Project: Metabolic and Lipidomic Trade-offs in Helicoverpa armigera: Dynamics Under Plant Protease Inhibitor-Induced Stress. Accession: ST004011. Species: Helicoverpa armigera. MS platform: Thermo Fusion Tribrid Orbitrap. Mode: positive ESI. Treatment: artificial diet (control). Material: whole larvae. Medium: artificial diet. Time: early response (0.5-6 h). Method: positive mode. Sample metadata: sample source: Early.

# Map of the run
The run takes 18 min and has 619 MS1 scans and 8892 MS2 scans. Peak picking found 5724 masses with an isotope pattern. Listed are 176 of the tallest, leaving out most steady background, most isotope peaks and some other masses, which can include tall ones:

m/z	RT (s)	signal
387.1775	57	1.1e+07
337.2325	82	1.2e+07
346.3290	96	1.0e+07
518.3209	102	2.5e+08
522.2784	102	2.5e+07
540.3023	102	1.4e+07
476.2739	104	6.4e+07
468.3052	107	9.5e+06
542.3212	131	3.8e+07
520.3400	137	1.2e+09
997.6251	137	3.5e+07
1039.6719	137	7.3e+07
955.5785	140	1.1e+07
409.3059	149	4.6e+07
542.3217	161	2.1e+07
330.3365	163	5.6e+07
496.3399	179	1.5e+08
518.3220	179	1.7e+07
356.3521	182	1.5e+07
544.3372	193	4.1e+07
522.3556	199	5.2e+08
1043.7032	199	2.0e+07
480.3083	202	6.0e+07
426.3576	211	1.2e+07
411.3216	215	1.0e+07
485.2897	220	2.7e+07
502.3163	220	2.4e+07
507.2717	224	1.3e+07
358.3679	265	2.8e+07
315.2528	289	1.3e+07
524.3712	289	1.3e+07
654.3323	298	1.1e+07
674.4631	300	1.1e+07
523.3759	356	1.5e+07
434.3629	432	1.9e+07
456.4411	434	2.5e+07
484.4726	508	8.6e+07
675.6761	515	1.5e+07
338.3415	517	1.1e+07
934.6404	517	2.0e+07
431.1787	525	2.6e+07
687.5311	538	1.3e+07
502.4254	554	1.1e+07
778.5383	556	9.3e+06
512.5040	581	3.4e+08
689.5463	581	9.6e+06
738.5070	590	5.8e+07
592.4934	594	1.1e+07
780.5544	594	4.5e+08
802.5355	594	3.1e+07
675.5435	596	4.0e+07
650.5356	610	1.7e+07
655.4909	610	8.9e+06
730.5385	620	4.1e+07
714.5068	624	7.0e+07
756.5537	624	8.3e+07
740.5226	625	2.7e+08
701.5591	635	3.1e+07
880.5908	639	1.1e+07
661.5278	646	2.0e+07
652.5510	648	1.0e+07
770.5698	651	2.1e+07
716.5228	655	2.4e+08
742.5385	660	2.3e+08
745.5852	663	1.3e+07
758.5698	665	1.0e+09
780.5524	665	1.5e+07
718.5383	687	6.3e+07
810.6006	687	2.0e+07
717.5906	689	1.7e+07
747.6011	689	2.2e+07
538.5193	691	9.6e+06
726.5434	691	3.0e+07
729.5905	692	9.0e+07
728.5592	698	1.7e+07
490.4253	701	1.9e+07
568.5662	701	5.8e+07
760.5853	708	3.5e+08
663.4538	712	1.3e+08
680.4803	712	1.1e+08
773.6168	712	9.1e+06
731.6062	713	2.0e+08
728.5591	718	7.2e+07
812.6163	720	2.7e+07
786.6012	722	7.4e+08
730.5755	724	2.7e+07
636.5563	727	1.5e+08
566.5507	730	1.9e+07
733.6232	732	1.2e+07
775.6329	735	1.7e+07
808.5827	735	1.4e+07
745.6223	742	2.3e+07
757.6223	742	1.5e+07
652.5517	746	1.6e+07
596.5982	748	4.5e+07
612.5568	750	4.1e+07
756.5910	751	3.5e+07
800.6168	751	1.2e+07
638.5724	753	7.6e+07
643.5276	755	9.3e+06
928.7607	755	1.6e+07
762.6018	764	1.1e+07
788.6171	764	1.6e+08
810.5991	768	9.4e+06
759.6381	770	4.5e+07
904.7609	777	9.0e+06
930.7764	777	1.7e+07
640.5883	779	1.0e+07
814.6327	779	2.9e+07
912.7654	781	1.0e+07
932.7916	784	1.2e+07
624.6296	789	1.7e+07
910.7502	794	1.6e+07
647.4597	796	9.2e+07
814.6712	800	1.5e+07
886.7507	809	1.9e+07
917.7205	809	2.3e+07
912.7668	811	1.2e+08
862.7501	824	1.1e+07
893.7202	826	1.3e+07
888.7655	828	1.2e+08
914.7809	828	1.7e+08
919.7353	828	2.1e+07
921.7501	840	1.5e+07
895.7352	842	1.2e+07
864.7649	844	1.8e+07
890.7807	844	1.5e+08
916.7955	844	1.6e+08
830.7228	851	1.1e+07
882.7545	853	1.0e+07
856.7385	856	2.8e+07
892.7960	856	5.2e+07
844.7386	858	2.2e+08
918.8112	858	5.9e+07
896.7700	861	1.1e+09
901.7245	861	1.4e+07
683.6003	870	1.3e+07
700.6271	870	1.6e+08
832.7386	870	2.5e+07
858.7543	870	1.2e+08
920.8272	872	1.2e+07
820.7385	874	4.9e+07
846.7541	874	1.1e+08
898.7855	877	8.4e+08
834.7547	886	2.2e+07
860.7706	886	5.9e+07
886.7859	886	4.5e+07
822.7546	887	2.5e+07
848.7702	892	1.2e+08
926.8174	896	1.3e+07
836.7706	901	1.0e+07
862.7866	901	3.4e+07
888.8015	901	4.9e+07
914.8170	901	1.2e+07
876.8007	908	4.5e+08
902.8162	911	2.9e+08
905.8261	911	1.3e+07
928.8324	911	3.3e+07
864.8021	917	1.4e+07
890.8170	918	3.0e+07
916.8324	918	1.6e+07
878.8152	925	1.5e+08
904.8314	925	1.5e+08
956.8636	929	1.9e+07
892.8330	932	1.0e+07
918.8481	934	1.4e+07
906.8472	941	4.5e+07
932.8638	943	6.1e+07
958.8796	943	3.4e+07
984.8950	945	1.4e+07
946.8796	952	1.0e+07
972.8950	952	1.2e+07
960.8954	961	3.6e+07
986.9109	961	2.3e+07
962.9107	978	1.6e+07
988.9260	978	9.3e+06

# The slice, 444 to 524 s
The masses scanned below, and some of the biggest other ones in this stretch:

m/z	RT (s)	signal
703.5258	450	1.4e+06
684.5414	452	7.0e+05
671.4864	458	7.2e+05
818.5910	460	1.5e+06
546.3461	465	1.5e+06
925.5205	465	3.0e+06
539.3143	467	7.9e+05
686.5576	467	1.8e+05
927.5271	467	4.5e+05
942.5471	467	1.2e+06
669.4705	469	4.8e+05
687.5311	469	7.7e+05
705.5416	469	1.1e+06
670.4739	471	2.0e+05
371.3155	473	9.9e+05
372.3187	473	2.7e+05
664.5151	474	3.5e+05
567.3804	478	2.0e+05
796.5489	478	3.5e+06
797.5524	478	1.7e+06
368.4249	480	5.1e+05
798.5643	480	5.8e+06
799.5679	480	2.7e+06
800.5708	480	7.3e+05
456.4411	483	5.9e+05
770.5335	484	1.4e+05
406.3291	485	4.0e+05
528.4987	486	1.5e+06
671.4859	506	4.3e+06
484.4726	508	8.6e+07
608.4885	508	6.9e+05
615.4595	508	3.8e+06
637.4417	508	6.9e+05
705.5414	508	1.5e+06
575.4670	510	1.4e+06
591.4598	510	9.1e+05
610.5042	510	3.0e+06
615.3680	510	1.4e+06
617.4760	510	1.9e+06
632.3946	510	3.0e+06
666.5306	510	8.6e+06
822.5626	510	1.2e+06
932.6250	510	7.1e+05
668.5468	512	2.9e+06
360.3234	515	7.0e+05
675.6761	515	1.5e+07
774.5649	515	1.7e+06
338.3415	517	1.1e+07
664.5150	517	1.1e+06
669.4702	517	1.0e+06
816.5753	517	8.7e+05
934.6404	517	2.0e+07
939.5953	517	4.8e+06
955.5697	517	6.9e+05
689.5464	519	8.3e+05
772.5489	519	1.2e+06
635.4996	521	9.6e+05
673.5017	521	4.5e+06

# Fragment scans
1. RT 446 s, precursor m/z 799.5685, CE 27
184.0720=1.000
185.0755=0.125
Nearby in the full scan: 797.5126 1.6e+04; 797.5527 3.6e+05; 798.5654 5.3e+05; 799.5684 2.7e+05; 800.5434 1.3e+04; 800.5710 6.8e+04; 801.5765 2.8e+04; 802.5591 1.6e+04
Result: Probably PC 36:4;O, C44H80NO9P, as [M+H]+. The selected precursor is its M+1 isotope peak.

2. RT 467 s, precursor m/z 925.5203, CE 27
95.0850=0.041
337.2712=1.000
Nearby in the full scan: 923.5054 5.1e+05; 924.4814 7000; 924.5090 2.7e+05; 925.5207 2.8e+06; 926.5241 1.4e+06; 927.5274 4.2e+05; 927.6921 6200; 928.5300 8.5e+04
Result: [M+H]+ of C45H82O15P2; probably DLCL 36:4, CCCCCC=CC=CCCCCCCCCC(=O)OCC(O)COP(=O)(O)OCC(O)COP(=O)(O)OCC(O)COC(=O)CCCCCCCCC=CC=CCCCCC or a near isomer. Class: Glycerophospholipids.
Peaks:
  95.0850 = C7H11+
  337.2712 = C21H37O3+
Chance of each structure for C45H82O15P2 [M+H]+:
  DLCL 36:4, CCCCCC=CC=CCCCCCCCCC(=O)OCC(O)COP(=O)(O)OCC(O)COP(=O)(O)OCC(O)COC(=O)CCCCCCCCC=CC=CCCCCC: 0.40
  something else: 0.60

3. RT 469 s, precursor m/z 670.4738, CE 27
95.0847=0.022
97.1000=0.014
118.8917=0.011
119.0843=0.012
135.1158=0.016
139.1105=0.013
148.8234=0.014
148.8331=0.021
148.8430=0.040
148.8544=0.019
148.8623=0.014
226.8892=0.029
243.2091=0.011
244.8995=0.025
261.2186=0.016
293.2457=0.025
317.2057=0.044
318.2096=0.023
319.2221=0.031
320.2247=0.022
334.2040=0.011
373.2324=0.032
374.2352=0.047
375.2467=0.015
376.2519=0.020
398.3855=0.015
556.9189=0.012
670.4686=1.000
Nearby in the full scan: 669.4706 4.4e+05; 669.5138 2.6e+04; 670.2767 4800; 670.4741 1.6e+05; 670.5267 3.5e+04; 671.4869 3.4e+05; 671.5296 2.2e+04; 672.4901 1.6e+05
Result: Small ions: 139.1105 C9H15O+, 135.1158 C10H15+, 119.0843 C9H11+, 97.1000 C7H13+, 95.0847 C7H11+. No formula scored well. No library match.

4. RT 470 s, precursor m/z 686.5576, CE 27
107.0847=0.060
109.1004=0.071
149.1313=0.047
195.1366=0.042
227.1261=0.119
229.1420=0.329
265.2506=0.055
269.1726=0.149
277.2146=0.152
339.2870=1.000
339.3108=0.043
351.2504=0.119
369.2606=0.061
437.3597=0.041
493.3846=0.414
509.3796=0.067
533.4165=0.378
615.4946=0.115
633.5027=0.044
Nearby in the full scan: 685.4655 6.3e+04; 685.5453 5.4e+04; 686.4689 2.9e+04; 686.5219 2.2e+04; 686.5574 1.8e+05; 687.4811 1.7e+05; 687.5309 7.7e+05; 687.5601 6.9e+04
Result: Ion formula probably C39H76NO8+.
Peaks:
  107.0847 = C8H11+
  109.1004 = C8H13+
  149.1313 = C11H17+
  195.1366 = C12H19O2+
  227.1261 = C12H19O4+
  229.1420 = C12H21O4+
  265.2506 = C18H33O+
  269.1726 = C15H25O4+
  277.2146 = C18H29O2+
  339.2870 = C21H39O3+
  351.2504 = C21H35O4+
  369.2606 = C21H37O5+
  437.3597 = C27H49O4+
  615.4946 = C39H67O5+
  633.5027 = C39H69O6+

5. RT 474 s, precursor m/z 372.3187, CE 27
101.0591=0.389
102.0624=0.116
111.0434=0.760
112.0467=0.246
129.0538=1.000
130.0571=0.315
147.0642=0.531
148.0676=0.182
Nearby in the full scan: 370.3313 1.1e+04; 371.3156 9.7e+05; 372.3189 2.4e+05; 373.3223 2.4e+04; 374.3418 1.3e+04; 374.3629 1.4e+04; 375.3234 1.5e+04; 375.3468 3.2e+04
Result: Tentatively Di(2-ethylhexyl) adipate, CCCCC(CC)COC(=O)CCCCC(=O)OCC(CC)CCCC (C22H42O4, [M+H]+). The selected precursor is its M+1 isotope peak.

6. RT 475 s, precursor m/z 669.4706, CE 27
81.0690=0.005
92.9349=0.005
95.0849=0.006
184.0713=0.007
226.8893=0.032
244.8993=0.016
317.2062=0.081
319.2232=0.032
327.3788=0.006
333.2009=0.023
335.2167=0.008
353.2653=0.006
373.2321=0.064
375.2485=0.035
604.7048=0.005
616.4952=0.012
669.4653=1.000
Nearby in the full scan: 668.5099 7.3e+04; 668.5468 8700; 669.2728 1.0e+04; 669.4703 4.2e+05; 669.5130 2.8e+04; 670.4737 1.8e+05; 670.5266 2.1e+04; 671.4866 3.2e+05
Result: Likely formula C39H66O7 ([M+Na]+, ion C39H66NaO7+). Another ion of the same compound would help confirm this.
Peaks:
  81.0690 = C6H9+
  95.0849 = C7H11+
  317.2062 = C18H30NaO3+
  319.2232 = C18H32NaO3+
  333.2009 = C18H30NaO4+
  335.2167 = C18H32NaO4+
  373.2321 = C21H34NaO4+
  375.2485 = C21H36NaO4+
  669.4653 = C39H66NaO7+ precursor

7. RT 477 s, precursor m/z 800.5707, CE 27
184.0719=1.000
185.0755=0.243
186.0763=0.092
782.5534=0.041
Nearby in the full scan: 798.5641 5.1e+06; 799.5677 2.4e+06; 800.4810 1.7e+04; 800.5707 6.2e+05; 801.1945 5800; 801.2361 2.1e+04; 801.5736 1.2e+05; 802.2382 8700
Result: Probably PC 36:4;O, C44H80NO9P, as [M+H]+. The selected precursor is its M+2 isotope peak.

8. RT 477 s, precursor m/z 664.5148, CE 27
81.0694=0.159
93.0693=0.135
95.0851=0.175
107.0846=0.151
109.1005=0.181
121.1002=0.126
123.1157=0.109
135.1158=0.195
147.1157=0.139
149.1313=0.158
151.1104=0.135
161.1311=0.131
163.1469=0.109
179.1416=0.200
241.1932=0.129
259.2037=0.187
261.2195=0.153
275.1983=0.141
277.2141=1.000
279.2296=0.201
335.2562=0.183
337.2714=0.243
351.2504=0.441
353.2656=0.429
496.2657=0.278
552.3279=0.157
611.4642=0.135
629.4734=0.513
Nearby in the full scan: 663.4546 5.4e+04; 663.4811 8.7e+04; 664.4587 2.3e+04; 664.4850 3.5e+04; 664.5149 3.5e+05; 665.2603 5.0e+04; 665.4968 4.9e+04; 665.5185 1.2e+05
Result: Comes out with scan 6, and the two masses fit one molecule, C39H66O7, as [M+Na]+ there and [M+NH4]+ here. The ion is then C39H70NO7+.
Peaks:
  81.0694 = C6H9+
  93.0693 = C7H9+
  95.0851 = C7H11+
  107.0846 = C8H11+
  109.1005 = C8H13+
  121.1002 = C9H13+
  123.1157 = C9H15+
  135.1158 = C10H15+
  147.1157 = C11H15+
  149.1313 = C11H17+
  151.1104 = C10H15O+
  161.1311 = C12H17+
  163.1469 = C12H19+
  179.1416 = C12H19O+
  241.1932 = C18H25+
  259.2037 = C18H27O+
  261.2195 = C18H29O+
  275.1983 = C18H27O2+
  277.2141 = C18H29O2+
  279.2296 = C18H31O2+
  335.2562 = C21H35O3+
  337.2714 = C21H37O3+
  351.2504 = C21H35O4+
  353.2656 = C21H37O4+
  611.4642 = C39H63O5+
  629.4734 = C39H65O6+

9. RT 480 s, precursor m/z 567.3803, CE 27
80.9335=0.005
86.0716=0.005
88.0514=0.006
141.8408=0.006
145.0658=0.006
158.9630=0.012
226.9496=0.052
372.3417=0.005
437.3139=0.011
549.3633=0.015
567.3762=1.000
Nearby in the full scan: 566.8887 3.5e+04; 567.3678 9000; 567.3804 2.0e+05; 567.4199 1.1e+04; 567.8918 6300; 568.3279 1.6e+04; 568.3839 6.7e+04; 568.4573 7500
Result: The ion is C29H56N2NaO5S+. Another ion of the same compound would help confirm this.

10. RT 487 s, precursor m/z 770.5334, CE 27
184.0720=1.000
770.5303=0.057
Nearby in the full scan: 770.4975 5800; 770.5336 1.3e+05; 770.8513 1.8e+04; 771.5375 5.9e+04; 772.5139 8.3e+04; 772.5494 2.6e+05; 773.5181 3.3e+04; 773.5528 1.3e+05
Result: Probably PC 34:4;O, C42H76NO9P, as [M+H]+.
Peaks:
  184.0720 = C5H15NO4P+
  770.5303 = C42H77NO9P+ precursor

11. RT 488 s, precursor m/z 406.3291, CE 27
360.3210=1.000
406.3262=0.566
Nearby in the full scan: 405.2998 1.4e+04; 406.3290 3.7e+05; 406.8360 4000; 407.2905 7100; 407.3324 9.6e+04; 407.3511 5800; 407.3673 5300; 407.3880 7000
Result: The ion is C23H45NNaO3+. This scan alone may not settle the call.
Peaks:
  360.3210 = C22H43NNaO+
  406.3262 = C23H45NNaO3+ precursor
Chance of each structure for C23H45NO3 [M+Na]+:
  Serinolamide A, CCCCCCCCCCCCCC=CCCC(=O)N(C)C(CO)COC: 0.19
  11-(dodecanoylamino)undecanoic acid, CCCCCCCCCCCC(=O)NCCCCCCCCCCC(=O)O: 0.03
  something else: 0.78

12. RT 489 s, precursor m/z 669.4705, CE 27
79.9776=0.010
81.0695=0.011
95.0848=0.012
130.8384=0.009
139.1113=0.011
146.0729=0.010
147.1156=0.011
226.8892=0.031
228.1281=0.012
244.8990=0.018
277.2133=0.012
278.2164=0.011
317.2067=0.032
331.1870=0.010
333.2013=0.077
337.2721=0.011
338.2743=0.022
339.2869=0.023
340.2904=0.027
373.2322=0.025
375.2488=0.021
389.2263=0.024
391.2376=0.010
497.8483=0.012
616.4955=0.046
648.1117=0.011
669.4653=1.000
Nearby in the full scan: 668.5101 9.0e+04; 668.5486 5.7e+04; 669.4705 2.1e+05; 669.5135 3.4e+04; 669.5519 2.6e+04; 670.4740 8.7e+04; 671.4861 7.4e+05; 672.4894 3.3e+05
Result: Likely formula C39H66O7 ([M+Na]+, ion C39H66NaO7+). Another ion of the same compound would help confirm this.
Peaks:
  81.0695 = C6H9+
  95.0848 = C7H11+
  139.1113 = C9H15O+
  147.1156 = C11H15+
  317.2067 = C18H30NaO3+
  331.1870 = C18H28NaO4+
  333.2013 = C18H30NaO4+
  337.2721 = C21H37O3+
  339.2869 = C21H39O3+
  373.2322 = C21H34NaO4+
  375.2488 = C21H36NaO4+
  389.2263 = C21H34NaO5+
  669.4653 = C39H66NaO7+ precursor

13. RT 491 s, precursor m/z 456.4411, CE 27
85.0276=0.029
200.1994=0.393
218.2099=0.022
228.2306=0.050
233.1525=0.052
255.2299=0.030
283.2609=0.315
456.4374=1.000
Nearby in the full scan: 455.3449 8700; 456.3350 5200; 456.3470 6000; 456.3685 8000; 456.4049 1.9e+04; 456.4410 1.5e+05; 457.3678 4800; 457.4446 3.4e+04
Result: Ion formula probably C28H58NO3+. This scan alone may not settle the call.
Peaks:
  85.0276 = C4H5O2+
  200.1994 = C12H26NO+
  218.2099 = C12H28NO2+
  228.2306 = C14H30NO+
  255.2299 = C16H31O2+
  283.2609 = C18H35O2+
  456.4374 = C28H58NO3+ precursor
Chance of each structure for C28H57NO3 [M+H]+:
  8-(4-hydroxybutylamino)octyl 2-hexyldecanoate, CCCCCCCCC(CCCCCC)C(=O)OCCCCCCCCNCCCCO: 0.07
  6-(6-hydroxyhexylamino)hexyl 2-hexyldecanoate, CCCCCCCCC(CCCCCC)C(=O)OCCCCCCNCCCCCCO: 0.04
  7-(5-hydroxypentylamino)heptyl 2-hexyldecanoate, CCCCCCCCC(CCCCCC)C(=O)OCCCCCCCNCCCCCO: 0.04
  something else: 0.85

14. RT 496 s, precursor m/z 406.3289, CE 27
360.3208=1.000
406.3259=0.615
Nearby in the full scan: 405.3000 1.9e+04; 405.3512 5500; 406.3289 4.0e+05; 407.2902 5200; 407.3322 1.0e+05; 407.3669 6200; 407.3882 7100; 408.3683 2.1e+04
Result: Ion formula probably C23H45NNaO3+. This scan alone may not settle the call.
Peaks:
  360.3208 = C22H43NNaO+
  406.3259 = C23H45NNaO3+ precursor
Chance of each structure for C23H45NO3 [M+Na]+:
  Serinolamide A, CCCCCCCCCCCCCC=CCCC(=O)N(C)C(CO)COC: 0.11
  11-(dodecanoylamino)undecanoic acid, CCCCCCCCCCCC(=O)NCCCCCCCCCCC(=O)O: 0.03
  something else: 0.86

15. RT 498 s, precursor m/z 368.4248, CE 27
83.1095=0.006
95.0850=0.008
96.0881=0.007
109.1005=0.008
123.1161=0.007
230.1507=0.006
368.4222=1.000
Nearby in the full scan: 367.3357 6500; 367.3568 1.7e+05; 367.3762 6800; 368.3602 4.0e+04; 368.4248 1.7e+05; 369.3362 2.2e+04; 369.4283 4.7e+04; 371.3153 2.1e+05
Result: Ion formula probably C25H54N+.

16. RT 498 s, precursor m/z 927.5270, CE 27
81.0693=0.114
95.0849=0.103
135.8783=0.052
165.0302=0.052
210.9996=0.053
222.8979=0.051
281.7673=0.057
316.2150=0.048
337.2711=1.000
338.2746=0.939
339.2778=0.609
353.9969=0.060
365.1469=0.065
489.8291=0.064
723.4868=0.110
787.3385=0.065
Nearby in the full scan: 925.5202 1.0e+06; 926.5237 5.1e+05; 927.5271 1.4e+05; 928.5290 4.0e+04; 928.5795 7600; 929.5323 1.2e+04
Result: Tentatively DLCL 36:4, CCCCCC=CC=CCCCCCCCCC(=O)OCC(O)COP(=O)(O)OCC(O)COP(=O)(O)OCC(O)COC(=O)CCCCCCCCC=CC=CCCCCC or a related isomer (C45H82O15P2, [M+H]+). Class: Glycerophospholipids. The selected precursor is its M+2 isotope peak.

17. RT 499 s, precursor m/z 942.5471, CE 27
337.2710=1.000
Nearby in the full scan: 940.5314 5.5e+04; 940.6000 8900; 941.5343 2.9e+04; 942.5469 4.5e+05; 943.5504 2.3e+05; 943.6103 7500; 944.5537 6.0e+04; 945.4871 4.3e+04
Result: This mass peaks at the same time as that of scan 2, and the two masses fit one molecule, C45H82O15P2, as [M+H]+ there and [M+NH4]+ here. The ion is then C45H86NO15P2+.
Peaks:
  337.2710 = C21H37O3+

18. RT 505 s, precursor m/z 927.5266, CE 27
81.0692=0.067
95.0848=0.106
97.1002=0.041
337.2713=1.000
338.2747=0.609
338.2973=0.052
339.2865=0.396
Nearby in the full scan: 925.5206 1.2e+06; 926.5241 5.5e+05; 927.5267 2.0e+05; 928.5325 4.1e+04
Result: Tentatively DLCL 36:4, CCCCCC=CC=CCCCCCCCCC(=O)OCC(O)COP(=O)(O)OCC(O)COP(=O)(O)OCC(O)COC(=O)CCCCCCCCC=CC=CCCCCC or a related isomer (C45H82O15P2, [M+H]+). Class: Glycerophospholipids. The selected precursor is its M+2 isotope peak.

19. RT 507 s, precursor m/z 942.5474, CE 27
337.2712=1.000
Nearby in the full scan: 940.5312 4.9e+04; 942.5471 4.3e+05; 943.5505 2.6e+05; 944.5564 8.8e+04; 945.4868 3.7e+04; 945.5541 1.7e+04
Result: This mass peaks at the same time as that of scan 2, and the two masses fit one molecule, C45H82O15P2, as [M+H]+ there and [M+NH4]+ here. So this ion is probably C45H86NO15P2+.
Peaks:
  337.2712 = C21H37O3+

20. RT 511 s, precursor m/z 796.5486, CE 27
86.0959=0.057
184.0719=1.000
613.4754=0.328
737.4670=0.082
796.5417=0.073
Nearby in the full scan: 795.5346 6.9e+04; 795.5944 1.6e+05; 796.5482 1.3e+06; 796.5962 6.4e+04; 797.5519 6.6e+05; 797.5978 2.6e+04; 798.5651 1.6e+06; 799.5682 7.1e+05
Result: Ion formula probably C42H80NNaO9P+. Another ion of the same compound would help confirm this.
Peaks:
  86.0959 = C5H12N+
  737.4670 = C39H71NaO9P+
  796.5417 = C42H80NNaO9P+ precursor

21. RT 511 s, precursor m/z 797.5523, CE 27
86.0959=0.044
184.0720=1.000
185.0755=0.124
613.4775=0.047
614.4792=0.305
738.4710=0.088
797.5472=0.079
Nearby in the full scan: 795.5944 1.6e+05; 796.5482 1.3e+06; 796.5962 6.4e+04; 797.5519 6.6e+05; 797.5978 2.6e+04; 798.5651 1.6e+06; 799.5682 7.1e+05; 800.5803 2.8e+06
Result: Tentatively the lipid PC 36:5;O (C44H78NO9P, [M+H]+). The selected precursor is its M+1 isotope peak.

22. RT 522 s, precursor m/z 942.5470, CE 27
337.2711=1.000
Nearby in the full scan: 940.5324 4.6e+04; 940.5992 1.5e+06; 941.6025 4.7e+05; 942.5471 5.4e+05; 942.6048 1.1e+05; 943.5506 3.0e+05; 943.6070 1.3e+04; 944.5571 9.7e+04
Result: This mass peaks at the same time as that of scan 2, and the two masses fit one molecule, C45H82O15P2, as [M+H]+ there and [M+NH4]+ here. The ion is then C45H86NO15P2+.
Peaks:
  337.2711 = C21H37O3+

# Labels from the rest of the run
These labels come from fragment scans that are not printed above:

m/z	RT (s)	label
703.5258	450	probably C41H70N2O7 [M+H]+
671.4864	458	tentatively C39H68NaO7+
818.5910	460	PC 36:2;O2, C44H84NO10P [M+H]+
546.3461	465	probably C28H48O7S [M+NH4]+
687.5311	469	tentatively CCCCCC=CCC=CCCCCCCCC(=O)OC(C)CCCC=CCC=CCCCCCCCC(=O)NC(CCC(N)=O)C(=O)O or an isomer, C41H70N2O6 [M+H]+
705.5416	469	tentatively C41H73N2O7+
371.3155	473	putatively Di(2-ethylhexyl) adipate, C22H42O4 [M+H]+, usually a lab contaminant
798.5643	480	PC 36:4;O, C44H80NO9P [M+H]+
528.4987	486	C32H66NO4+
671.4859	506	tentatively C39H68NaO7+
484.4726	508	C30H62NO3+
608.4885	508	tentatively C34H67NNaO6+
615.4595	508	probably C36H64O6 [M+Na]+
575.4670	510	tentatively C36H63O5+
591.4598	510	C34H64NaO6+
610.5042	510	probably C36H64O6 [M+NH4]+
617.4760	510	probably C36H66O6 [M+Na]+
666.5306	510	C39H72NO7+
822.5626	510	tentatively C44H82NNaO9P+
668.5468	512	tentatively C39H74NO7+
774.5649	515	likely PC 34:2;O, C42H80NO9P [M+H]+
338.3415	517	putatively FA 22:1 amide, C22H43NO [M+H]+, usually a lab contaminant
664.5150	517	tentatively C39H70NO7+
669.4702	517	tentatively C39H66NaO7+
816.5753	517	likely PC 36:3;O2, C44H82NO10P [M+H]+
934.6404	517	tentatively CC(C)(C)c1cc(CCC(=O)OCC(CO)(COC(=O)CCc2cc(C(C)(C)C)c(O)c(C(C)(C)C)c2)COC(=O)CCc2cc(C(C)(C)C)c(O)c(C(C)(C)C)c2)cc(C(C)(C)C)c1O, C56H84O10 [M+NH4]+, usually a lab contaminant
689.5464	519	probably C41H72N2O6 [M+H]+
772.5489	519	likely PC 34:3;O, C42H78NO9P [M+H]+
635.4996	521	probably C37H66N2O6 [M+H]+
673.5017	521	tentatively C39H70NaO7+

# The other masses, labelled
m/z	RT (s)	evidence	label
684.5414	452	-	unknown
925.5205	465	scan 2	likely DLCL 36:4 or an isomer, C45H82O15P2 [M+H]+
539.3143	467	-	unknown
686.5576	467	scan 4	tentatively C39H76NO8+
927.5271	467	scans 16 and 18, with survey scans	probably an isotope peak of 925.5205
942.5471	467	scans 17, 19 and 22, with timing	probably [M+NH4]+ of the molecule that gives 925.5205 (likely DLCL 36:4 or an isomer)
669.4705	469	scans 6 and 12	probably C39H66O7 [M+Na]+
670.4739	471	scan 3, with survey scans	probably an isotope peak of 669.4705
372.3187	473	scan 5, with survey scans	probably an isotope peak of 371.3155
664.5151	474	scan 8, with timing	probably [M+NH4]+ of the molecule that gives 669.4705 (C39H66O7)
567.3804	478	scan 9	probably C29H56N2NaO5S+
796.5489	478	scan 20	tentatively C42H80NNaO9P+
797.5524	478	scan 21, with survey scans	probably an isotope peak of 796.5489
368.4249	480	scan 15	tentatively C25H54N+
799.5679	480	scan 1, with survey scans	probably an isotope peak of 798.5643
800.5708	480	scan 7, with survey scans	probably an isotope peak of 798.5643
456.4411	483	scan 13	tentatively C28H58NO3+
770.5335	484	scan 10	likely PC 34:4;O, C42H76NO9P [M+H]+
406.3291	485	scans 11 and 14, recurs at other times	probably C23H45NNaO3+ (perhaps background, or a peak's tail)
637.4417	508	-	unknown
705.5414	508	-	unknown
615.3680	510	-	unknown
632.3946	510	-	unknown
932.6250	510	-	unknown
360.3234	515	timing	probably [M+Na]+ of the molecule that gives 338.3415 (putatively FA 22:1 amide), usually a lab contaminant
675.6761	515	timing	probably [2M+H]+ of the molecule that gives 338.3415 (putatively FA 22:1 amide), usually a lab contaminant
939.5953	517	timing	probably [M+Na]+ of the molecule that gives 934.6404 (C56H84O10), usually a lab contaminant
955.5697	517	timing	probably [M+K]+ of the molecule that gives 934.6404 (C56H84O10), usually a lab contaminant

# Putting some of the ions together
- At 465 s, 2 masses probably come from one molecule, likely DLCL 36:4 or an isomer (C45H82O15P2): 925.5205 [M+H]+ and 942.5471 [M+NH4]+.
- At 469 s, 2 masses probably come from one molecule, C39H66O7: 669.4705 [M+Na]+ and 664.5151 [M+NH4]+.
- At 517 s, 3 masses probably come from one molecule, putatively FA 22:1 amide (C22H43NO), usually a lab contaminant: 338.3415 [M+H]+, 360.3234 [M+Na]+ and 675.6761 [2M+H]+.
- At 517 s, 3 masses probably come from one molecule, tentatively CC(C)(C)c1cc(CCC(=O)OCC(CO)(COC(=O)CCc2cc(C(C)(C)C)c(O)c(C(C)(C)C)c2)COC(=O)CCc2cc(C(C)(C)C)c(O)c(C(C)(C)C)c2)cc(C(C)(C)C)c1O (C56H84O10), usually a lab contaminant: 934.6404 [M+NH4]+, 939.5953 [M+Na]+ and 955.5697 [M+K]+.